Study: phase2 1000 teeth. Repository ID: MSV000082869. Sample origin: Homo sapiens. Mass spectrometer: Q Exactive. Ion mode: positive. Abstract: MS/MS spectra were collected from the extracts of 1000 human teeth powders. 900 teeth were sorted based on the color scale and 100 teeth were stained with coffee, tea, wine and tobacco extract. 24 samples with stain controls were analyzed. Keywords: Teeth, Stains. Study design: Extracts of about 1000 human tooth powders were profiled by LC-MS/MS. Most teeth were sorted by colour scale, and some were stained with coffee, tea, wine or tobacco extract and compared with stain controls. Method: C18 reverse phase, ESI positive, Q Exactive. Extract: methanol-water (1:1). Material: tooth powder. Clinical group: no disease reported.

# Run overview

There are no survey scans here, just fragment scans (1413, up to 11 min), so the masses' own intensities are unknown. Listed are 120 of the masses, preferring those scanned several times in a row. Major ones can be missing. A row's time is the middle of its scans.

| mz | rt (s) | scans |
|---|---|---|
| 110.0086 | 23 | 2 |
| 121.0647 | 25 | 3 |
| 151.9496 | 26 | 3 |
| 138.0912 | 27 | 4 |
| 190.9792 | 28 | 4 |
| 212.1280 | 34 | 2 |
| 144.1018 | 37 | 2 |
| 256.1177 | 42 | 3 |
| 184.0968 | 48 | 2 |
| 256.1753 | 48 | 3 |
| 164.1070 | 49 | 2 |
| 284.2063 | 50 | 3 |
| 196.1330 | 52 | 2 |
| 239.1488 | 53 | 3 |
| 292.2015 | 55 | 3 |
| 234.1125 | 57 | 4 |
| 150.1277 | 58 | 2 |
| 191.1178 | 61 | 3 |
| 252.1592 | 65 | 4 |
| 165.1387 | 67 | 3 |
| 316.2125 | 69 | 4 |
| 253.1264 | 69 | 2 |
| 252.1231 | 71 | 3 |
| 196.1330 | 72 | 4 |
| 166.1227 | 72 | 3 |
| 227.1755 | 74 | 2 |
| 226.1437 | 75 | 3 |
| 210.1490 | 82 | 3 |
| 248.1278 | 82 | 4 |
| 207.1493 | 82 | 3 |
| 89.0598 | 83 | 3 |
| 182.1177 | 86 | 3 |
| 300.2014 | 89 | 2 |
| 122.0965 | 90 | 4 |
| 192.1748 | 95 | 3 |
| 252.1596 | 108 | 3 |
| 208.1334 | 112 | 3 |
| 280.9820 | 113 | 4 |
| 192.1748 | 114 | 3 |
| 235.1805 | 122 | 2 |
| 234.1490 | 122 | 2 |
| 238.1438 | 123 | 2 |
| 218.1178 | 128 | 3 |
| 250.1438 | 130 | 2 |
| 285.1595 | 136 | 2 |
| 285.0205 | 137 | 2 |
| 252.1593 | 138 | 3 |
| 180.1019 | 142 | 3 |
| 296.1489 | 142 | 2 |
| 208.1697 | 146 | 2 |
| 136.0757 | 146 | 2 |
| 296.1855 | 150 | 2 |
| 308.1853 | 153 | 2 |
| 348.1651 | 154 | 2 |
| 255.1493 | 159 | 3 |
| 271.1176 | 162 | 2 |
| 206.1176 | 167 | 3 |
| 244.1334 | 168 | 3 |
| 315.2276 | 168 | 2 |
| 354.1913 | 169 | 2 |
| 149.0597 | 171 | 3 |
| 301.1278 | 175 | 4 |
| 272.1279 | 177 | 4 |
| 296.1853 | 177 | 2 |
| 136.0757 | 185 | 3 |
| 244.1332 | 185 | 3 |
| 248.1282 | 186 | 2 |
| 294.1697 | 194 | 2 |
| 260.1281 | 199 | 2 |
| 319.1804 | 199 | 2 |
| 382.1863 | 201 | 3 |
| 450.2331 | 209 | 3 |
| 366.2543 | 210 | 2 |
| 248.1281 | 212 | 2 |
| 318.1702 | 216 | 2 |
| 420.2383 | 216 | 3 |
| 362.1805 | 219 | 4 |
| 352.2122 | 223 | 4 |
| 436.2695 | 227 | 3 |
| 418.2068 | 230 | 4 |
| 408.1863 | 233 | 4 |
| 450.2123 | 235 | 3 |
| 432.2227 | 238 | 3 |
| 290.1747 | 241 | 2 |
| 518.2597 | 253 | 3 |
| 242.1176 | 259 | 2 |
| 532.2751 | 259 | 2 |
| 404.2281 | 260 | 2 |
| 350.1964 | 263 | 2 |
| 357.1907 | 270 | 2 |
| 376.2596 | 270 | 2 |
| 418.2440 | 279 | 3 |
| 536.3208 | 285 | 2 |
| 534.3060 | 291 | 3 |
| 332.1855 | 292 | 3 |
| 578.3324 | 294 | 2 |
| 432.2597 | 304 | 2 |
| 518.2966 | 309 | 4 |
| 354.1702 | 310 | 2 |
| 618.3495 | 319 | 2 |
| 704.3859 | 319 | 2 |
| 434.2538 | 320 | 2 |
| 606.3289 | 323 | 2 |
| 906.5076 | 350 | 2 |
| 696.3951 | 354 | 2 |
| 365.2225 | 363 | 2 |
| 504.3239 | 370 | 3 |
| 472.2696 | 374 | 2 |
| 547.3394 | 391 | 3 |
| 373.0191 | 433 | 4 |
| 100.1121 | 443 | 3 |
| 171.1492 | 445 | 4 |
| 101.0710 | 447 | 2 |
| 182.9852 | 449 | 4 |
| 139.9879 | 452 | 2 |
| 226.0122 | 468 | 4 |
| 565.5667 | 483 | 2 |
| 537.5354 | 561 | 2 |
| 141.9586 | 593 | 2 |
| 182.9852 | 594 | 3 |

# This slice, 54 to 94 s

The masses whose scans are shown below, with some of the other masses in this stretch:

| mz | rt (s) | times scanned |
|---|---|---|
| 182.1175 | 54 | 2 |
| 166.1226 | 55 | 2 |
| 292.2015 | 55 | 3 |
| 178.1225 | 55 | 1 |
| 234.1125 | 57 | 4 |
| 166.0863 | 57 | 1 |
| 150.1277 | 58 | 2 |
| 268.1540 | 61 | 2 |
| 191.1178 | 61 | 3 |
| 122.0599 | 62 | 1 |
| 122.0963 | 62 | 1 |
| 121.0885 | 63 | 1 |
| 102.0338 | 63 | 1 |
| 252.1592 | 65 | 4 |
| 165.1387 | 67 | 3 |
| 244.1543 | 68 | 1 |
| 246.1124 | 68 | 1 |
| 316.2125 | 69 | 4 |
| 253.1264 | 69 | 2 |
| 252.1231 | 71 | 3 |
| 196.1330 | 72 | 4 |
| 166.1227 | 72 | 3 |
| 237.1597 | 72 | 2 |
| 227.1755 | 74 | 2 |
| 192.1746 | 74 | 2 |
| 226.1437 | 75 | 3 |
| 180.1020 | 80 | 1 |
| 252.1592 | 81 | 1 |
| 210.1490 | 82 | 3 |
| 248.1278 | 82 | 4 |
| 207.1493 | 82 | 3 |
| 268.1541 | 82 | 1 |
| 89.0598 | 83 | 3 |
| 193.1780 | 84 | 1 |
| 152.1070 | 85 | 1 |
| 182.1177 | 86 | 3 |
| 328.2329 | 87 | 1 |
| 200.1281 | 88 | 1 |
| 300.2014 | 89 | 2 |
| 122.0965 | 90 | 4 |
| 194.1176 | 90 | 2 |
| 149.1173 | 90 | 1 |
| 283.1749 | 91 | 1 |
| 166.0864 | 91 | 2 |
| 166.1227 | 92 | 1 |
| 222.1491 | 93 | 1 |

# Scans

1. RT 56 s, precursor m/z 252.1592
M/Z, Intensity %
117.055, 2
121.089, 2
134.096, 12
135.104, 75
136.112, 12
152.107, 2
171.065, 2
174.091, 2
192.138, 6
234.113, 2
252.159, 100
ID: C14H22NO3+; most likely C14H21NO3 as [M+H]+. No structure assigned.
Peaks: 134.096: C9H12N+; 135.104: C9H13N+•; 136.112: C9H14N+; 192.138: C12H18NO+; 252.159: C14H22NO3+ (precursor)

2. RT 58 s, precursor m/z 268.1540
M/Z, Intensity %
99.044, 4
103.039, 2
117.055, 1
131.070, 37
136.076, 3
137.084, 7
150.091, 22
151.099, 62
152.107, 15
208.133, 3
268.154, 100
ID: The ion is C14H22NO4+.
Peaks: 99.044: C5H7O2+; 131.070: C6H11O3+; 136.076: C8H10NO+; 137.084: C8H11NO+•; 150.091: C9H12NO+; 151.099: C9H13NO+•; 152.107: C9H14NO+; 208.133: C12H18NO2+; 268.154: C14H22NO4+ (precursor)

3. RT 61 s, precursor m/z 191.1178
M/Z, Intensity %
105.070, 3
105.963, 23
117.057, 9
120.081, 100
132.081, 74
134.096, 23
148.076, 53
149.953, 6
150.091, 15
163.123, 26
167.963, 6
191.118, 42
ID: The ion is C11H15N2O+.
Peaks: 120.081: C8H10N+; 132.081: C9H10N+; 134.096: C9H12N+; 148.076: C9H10NO+; 150.091: C9H12NO+; 163.123: C10H15N2+; 191.118: C11H15N2O+ (precursor)

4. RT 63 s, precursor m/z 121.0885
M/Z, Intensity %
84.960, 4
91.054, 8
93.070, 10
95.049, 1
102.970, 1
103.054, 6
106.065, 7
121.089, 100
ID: Low-mass fragments fit 106.065 C7H8N+, 93.070 C7H9+, 91.054 C7H7+.

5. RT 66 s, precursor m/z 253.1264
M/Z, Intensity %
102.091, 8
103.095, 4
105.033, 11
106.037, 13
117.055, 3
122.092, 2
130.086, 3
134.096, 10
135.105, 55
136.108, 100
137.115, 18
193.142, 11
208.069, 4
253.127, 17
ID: Ion formula probably C13H18NO4+. What was isolated is the M+1 isotope of that ion.

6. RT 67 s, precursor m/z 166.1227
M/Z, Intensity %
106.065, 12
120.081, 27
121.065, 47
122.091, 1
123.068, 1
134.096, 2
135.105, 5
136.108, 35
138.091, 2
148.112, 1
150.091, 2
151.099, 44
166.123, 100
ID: The ion is C10H16NO+.
Peaks: 106.065: C7H8N+; 120.081: C8H10N+; 121.065: C8H9O+; 135.105: C9H13N+•; 151.099: C9H13NO+•; 166.123: C10H16NO+ (precursor)

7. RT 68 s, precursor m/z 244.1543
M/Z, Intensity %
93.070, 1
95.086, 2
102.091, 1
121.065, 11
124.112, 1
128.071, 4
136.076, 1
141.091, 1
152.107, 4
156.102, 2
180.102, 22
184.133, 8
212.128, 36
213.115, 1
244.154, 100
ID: The ion is C12H22NO4+.
Peaks: 95.086: C7H11+; 121.065: C8H9O+; 128.071: C6H10NO2+; 152.107: C9H14NO+; 156.102: C8H14NO2+; 180.102: C10H14NO2+; 184.133: C10H18NO2+; 212.128: C11H18NO3+; 244.154: C12H22NO4+ (precursor)

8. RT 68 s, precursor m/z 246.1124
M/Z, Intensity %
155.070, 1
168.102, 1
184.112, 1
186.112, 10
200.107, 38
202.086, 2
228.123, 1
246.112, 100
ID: The ion is C14H16NO3+.
Peaks: 200.107: C13H14NO+; 202.086: C12H12NO2+; 246.112: C14H16NO3+ (precursor)

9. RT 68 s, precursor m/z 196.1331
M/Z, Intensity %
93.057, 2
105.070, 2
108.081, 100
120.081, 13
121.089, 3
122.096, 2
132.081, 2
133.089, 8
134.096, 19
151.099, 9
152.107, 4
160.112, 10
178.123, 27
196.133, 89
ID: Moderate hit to 2,2'-[(4-Methylphenyl)imino]diethanol, C(CO)N(CCO)c1ccc(C)cc1; C11H17NO2 as [M+H]+. The formula is firmer than the structure.
Peaks: 105.070: C8H9+; 108.081: C7H10N+; 120.081: C8H10N+; 132.081: C9H10N+; 134.096: C9H12N+; 152.107: C9H14NO+; 160.112: C11H14N+; 178.123: C11H16NO+; 196.133: C11H18NO2+ (precursor)

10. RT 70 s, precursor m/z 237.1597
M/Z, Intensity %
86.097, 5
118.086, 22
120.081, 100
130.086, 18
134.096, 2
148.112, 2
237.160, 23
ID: The ion is C13H21N2O2+. Class: Carboxylic acids and derivatives.
Peaks: 86.097: C5H12N+; 118.086: C5H12NO2+; 120.081: C8H10N+; 130.086: C6H12NO2+; 237.160: C13H21N2O2+ (precursor)

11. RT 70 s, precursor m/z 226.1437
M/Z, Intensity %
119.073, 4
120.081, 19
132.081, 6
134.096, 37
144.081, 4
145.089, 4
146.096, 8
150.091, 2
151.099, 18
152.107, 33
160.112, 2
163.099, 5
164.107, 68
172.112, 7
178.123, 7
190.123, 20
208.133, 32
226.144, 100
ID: C12H20NO3+; most likely C12H19NO3 as [M+H]+. No structure assigned.
Peaks: 120.081: C8H10N+; 132.081: C9H10N+; 134.096: C9H12N+; 144.081: C10H10N+; 146.096: C10H12N+; 151.099: C9H13NO+•; 152.107: C9H14NO+; 164.107: C10H14NO+; 172.112: C12H14N+; 178.123: C11H16NO+; 190.123: C12H16NO+; 208.133: C12H18NO2+; 226.144: C12H20NO3+ (precursor)

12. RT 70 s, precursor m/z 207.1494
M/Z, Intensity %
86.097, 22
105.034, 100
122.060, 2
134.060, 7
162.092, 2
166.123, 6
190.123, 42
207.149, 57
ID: C12H19N2O+; most likely C12H18N2O as [M+H]+. No structure assigned. Class: Benzene and substituted derivatives.
Peaks: 86.097: C5H12N+; 105.034: C7H5O+; 134.060: C8H8NO+; 166.123: C10H16NO+; 190.123: C12H16NO+; 207.149: C12H19N2O+ (precursor)
Chance of each structure for C12H18N2O [M+H]+: N-(5-aminopentyl)benzamide, NCCCCCNC(=O)c1ccccc1: 8%; CNCCCCN=C(O)c1ccccc1 (in silico): 3%; other: 89%

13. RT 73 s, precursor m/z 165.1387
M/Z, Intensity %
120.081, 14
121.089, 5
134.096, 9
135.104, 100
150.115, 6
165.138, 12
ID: The ion is C10H17N2+.
Peaks: 120.081: C8H10N+; 134.096: C9H12N+; 135.104: C9H13N+•; 165.138: C10H17N2+ (precursor)

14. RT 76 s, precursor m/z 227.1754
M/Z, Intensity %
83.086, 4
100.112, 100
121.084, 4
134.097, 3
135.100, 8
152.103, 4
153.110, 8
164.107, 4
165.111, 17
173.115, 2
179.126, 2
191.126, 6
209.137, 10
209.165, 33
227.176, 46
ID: The ion is C12H23N2O2+. This scan alone may not settle the call.
Peaks: 100.112: C6H14N+; 209.165: C12H21N2O+; 227.176: C12H23N2O2+ (precursor)
Chance of each structure for C12H22N2O2 [M+H]+: 1,8-diazacyclotetradecane-2,7-dione, O=C1CCCCC(=O)NCCCCCCN1: 37%; other: 63%

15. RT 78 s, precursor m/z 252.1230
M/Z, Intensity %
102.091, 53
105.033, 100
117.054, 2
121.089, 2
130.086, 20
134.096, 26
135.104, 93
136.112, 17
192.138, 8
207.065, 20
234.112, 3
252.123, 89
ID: Ion formula probably C13H18NO4+.
Peaks: 102.091: C5H12NO+; 105.033: C7H5O+; 130.086: C6H12NO2+; 134.096: C9H12N+; 135.104: C9H13N+•; 136.112: C9H14N+; 207.065: C11H11O4+; 252.123: C13H18NO4+ (precursor)

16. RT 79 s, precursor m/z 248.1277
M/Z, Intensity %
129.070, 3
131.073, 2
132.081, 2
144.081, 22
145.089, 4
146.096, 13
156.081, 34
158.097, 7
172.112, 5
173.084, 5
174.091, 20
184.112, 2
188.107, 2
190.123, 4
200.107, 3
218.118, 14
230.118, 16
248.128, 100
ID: C14H18NO3+; most likely C14H17NO3 as [M+H]+. No structure assigned.
Peaks: 129.070: C10H9+; 132.081: C9H10N+; 144.081: C10H10N+; 145.089: C10H11N+•; 146.096: C10H12N+; 156.081: C11H10N+; 158.097: C11H12N+; 172.112: C12H14N+; 173.084: C11H11NO+•; 174.091: C11H12NO+; 184.112: C13H14N+; 188.107: C12H14NO+; 190.123: C12H16NO+; 200.107: C13H14NO+; 218.118: C13H16NO2+; 230.118: C14H16NO2+; 248.128: C14H18NO3+ (precursor)

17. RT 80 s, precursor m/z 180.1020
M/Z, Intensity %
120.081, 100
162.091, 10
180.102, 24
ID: C10H14NO2+; most likely C10H13NO2 as [M+H]+. No structure assigned.
Peaks: 120.081: C8H10N+; 162.091: C10H12NO+; 180.102: C10H14NO2+ (precursor)

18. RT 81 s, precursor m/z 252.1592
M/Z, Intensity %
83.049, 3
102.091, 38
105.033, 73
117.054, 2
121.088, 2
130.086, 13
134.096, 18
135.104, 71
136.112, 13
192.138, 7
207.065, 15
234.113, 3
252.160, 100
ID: C14H22NO3+; most likely C14H21NO3 as [M+H]+. No structure assigned.
Peaks: 102.091: C5H12NO+; 105.033: C7H5O+; 130.086: C6H12NO2+; 134.096: C9H12N+; 135.104: C9H13N+•; 136.112: C9H14N+; 192.138: C12H18NO+; 252.160: C14H22NO3+ (precursor)

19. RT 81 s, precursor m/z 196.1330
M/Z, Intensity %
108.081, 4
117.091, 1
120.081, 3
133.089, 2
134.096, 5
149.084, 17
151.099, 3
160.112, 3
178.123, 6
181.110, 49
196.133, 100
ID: The ion is C11H18NO2+.
Peaks: 108.081: C7H10N+; 120.081: C8H10N+; 134.096: C9H12N+; 149.084: C9H11NO+•; 160.112: C11H14N+; 178.123: C11H16NO+; 181.110: C10H15NO2+•; 196.133: C11H18NO2+ (precursor)

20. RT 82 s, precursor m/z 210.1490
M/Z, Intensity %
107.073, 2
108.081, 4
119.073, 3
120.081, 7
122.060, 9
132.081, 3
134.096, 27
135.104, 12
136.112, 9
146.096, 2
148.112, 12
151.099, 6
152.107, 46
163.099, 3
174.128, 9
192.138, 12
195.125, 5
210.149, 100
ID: C12H20NO2+; most likely C12H19NO2 as [M+H]+. No structure assigned.
Peaks: 108.081: C7H10N+; 120.081: C8H10N+; 122.060: C7H8NO+; 132.081: C9H10N+; 134.096: C9H12N+; 135.104: C9H13N+•; 136.112: C9H14N+; 148.112: C10H14N+; 151.099: C9H13NO+•; 152.107: C9H14NO+; 174.128: C12H16N+; 192.138: C12H18NO+; 195.125: C11H17NO2+•; 210.149: C12H20NO2+ (precursor)

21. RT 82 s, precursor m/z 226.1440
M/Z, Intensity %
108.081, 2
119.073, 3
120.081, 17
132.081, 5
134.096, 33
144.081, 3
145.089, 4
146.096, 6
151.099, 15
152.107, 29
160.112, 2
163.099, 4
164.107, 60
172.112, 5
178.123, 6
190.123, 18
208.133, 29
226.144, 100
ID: C12H20NO3+; most likely C12H19NO3 as [M+H]+. No structure assigned. Class: Benzene and substituted derivatives.
Peaks: 120.081: C8H10N+; 132.081: C9H10N+; 134.096: C9H12N+; 144.081: C10H10N+; 146.096: C10H12N+; 151.099: C9H13NO+•; 152.107: C9H14NO+; 164.107: C10H14NO+; 172.112: C12H14N+; 178.123: C11H16NO+; 190.123: C12H16NO+; 208.133: C12H18NO2+; 226.144: C12H20NO3+ (precursor)

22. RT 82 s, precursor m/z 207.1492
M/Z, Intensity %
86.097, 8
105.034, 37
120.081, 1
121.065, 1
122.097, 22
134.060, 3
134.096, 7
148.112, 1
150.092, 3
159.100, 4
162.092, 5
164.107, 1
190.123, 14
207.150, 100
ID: C12H19N2O+; most likely C12H18N2O as [M+H]+. No structure assigned.
Peaks: 86.097: C5H12N+; 105.034: C7H5O+; 122.097: C8H12N+; 134.060: C8H8NO+; 134.096: C9H12N+; 150.092: C9H12NO+; 162.092: C10H12NO+; 190.123: C12H16NO+; 207.150: C12H19N2O+ (precursor)

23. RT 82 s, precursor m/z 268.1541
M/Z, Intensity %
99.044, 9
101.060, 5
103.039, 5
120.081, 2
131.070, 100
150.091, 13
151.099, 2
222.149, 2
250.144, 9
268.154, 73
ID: The ion is C14H22NO4+.
Peaks: 99.044: C5H7O2+; 101.060: C5H9O2+; 103.039: C4H7O3+; 131.070: C6H11O3+; 150.091: C9H12NO+; 250.144: C14H20NO3+; 268.154: C14H22NO4+ (precursor)

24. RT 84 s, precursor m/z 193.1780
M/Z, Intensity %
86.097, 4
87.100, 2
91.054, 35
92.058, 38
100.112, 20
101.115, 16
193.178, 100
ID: The ion is C13H22N+. Class: Benzene and substituted derivatives. What was isolated is the M+1 isotope of that ion.

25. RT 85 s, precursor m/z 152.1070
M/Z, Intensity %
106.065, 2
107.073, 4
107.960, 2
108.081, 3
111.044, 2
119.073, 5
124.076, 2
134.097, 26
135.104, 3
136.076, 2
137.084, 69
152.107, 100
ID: The ion is C9H14NO+.
Peaks: 134.097: C9H12N+; 137.084: C8H11NO+•; 152.107: C9H14NO+ (precursor)

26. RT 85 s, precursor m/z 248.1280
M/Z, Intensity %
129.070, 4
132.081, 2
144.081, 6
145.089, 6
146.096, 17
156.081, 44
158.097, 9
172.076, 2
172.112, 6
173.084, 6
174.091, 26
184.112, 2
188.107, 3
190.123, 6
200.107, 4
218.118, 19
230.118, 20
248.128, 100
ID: C14H18NO3+; most likely C14H17NO3 as [M+H]+. No structure assigned.
Peaks: 129.070: C10H9+; 132.081: C9H10N+; 144.081: C10H10N+; 145.089: C10H11N+•; 146.096: C10H12N+; 156.081: C11H10N+; 158.097: C11H12N+; 172.076: C11H10NO+; 172.112: C12H14N+; 173.084: C11H11NO+•; 174.091: C11H12NO+; 184.112: C13H14N+; 188.107: C12H14NO+; 190.123: C12H16NO+; 200.107: C13H14NO+; 218.118: C13H16NO2+; 230.118: C14H16NO2+; 248.128: C14H18NO3+ (precursor)

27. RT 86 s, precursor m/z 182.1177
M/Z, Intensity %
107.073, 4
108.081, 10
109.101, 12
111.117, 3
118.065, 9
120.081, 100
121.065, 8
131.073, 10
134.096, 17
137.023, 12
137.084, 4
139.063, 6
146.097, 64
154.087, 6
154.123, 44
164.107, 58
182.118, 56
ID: The ion is C10H16NO2+.
Peaks: 108.081: C7H10N+; 109.101: C8H13+; 118.065: C8H8N+; 120.081: C8H10N+; 121.065: C8H9O+; 134.096: C9H12N+; 146.097: C10H12N+; 154.087: C8H12NO2+; 154.123: C9H16NO+; 164.107: C10H14NO+; 182.118: C10H16NO2+ (precursor)

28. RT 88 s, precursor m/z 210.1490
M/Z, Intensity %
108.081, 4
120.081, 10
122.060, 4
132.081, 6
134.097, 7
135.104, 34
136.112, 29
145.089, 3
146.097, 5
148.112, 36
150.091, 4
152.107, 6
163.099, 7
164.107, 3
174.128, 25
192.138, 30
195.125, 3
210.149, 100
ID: C12H20NO2+; most likely C12H19NO2 as [M+H]+. No structure assigned.
Peaks: 108.081: C7H10N+; 120.081: C8H10N+; 122.060: C7H8NO+; 132.081: C9H10N+; 134.097: C9H12N+; 135.104: C9H13N+•; 136.112: C9H14N+; 146.097: C10H12N+; 148.112: C10H14N+; 150.091: C9H12NO+; 152.107: C9H14NO+; 163.099: C10H13NO+•; 164.107: C10H14NO+; 174.128: C12H16N+; 192.138: C12H18NO+; 210.149: C12H20NO2+ (precursor)

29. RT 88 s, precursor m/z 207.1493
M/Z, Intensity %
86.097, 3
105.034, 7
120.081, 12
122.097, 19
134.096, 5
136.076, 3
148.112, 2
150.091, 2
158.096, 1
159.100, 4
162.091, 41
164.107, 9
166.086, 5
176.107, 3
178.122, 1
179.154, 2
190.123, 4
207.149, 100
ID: C12H19N2O+; most likely C12H18N2O as [M+H]+. No structure assigned.
Peaks: 86.097: C5H12N+; 105.034: C7H5O+; 120.081: C8H10N+; 122.097: C8H12N+; 134.096: C9H12N+; 136.076: C8H10NO+; 148.112: C10H14N+; 150.091: C9H12NO+; 162.091: C10H12NO+; 164.107: C10H14NO+; 176.107: C11H14NO+; 179.154: C11H19N2+; 190.123: C12H16NO+; 207.149: C12H19N2O+ (precursor)

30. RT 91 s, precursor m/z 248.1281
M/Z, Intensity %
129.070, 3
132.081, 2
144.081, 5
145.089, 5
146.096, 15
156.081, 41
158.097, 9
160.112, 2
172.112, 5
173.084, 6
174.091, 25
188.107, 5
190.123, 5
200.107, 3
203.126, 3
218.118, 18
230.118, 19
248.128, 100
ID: C14H18NO3+; most likely C14H17NO3 as [M+H]+. No structure assigned.
Peaks: 129.070: C10H9+; 132.081: C9H10N+; 144.081: C10H10N+; 145.089: C10H11N+•; 146.096: C10H12N+; 156.081: C11H10N+; 158.097: C11H12N+; 160.112: C11H14N+; 172.112: C12H14N+; 173.084: C11H11NO+•; 174.091: C11H12NO+; 188.107: C12H14NO+; 190.123: C12H16NO+; 200.107: C13H14NO+; 218.118: C13H16NO2+; 230.118: C14H16NO2+; 248.128: C14H18NO3+ (precursor)

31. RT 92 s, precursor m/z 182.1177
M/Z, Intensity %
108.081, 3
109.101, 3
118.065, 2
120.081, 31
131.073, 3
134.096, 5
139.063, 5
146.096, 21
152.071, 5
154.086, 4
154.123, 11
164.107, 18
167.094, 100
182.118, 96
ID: The ion is C10H16NO2+.
Peaks: 120.081: C8H10N+; 134.096: C9H12N+; 146.096: C10H12N+; 152.071: C8H10NO2+; 154.086: C8H12NO2+; 154.123: C9H16NO+; 164.107: C10H14NO+; 167.094: C9H13NO2+•; 182.118: C10H16NO2+ (precursor)

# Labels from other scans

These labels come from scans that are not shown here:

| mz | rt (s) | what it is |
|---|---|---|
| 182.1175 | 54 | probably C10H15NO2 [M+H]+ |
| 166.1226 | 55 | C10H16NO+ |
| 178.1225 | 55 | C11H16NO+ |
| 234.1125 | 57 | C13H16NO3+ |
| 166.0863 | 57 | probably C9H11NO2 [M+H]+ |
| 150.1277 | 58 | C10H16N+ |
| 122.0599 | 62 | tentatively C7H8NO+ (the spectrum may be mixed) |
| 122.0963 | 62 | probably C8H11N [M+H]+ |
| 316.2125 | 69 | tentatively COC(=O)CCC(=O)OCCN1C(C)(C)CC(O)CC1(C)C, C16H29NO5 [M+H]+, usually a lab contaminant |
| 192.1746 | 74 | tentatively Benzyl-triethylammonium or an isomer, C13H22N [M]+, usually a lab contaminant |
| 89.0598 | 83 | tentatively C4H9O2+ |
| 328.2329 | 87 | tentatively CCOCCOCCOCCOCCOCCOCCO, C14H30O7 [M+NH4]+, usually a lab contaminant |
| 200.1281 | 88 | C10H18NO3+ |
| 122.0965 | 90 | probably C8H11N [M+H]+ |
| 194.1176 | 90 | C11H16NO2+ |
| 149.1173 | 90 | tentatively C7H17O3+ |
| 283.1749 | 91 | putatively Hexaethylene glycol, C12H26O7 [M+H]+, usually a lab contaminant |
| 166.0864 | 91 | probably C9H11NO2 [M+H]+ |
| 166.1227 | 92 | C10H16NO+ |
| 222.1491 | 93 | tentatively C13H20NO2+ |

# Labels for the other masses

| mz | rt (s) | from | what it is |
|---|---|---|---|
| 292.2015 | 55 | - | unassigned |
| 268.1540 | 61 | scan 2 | C14H22NO4+ |
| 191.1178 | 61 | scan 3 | C11H15N2O+ |
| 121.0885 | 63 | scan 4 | unassigned |
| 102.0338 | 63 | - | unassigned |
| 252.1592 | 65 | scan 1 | probably C14H21NO3 [M+H]+ |
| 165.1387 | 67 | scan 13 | C10H17N2+ |
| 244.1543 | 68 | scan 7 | C12H22NO4+ |
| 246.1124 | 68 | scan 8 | C14H16NO3+ |
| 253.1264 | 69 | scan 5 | perhaps an isotope peak of C13H18NO4+ |
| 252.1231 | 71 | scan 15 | tentatively C13H18NO4+ |
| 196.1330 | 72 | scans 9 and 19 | tentatively 2,2'-[(4-Methylphenyl)imino]diethanol or an isomer, C11H17NO2 [M+H]+, usually a lab contaminant |
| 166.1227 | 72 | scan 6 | C10H16NO+ |
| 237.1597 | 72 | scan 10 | C13H21N2O2+ |
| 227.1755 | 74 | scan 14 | probably C12H23N2O2+ |
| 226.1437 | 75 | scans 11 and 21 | probably C12H19NO3 [M+H]+ |
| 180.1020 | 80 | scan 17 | probably C10H13NO2 [M+H]+ |
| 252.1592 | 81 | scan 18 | probably C14H21NO3 [M+H]+ |
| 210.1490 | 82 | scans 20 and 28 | probably C12H19NO2 [M+H]+ |
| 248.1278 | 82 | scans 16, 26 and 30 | probably C14H17NO3 [M+H]+ |
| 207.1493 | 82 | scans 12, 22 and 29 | probably C12H18N2O [M+H]+ |
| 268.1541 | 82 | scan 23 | C14H22NO4+ |
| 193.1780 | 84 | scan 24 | perhaps an isotope peak of C13H22N+ |
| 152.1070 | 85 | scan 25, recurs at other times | C9H14NO+ (perhaps background, or a peak's tail) |
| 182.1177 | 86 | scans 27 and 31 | C10H16NO2+ |
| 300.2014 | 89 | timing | probably [M+NH4]+ of the molecule that gives 283.1749 (putatively Hexaethylene glycol), usually a lab contaminant |

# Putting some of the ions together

- At 91 s, 2 masses probably come from one molecule, putatively Hexaethylene glycol (C12H26O7), usually a lab contaminant: 283.1749 [M+H]+ and 300.2014 [M+NH4]+.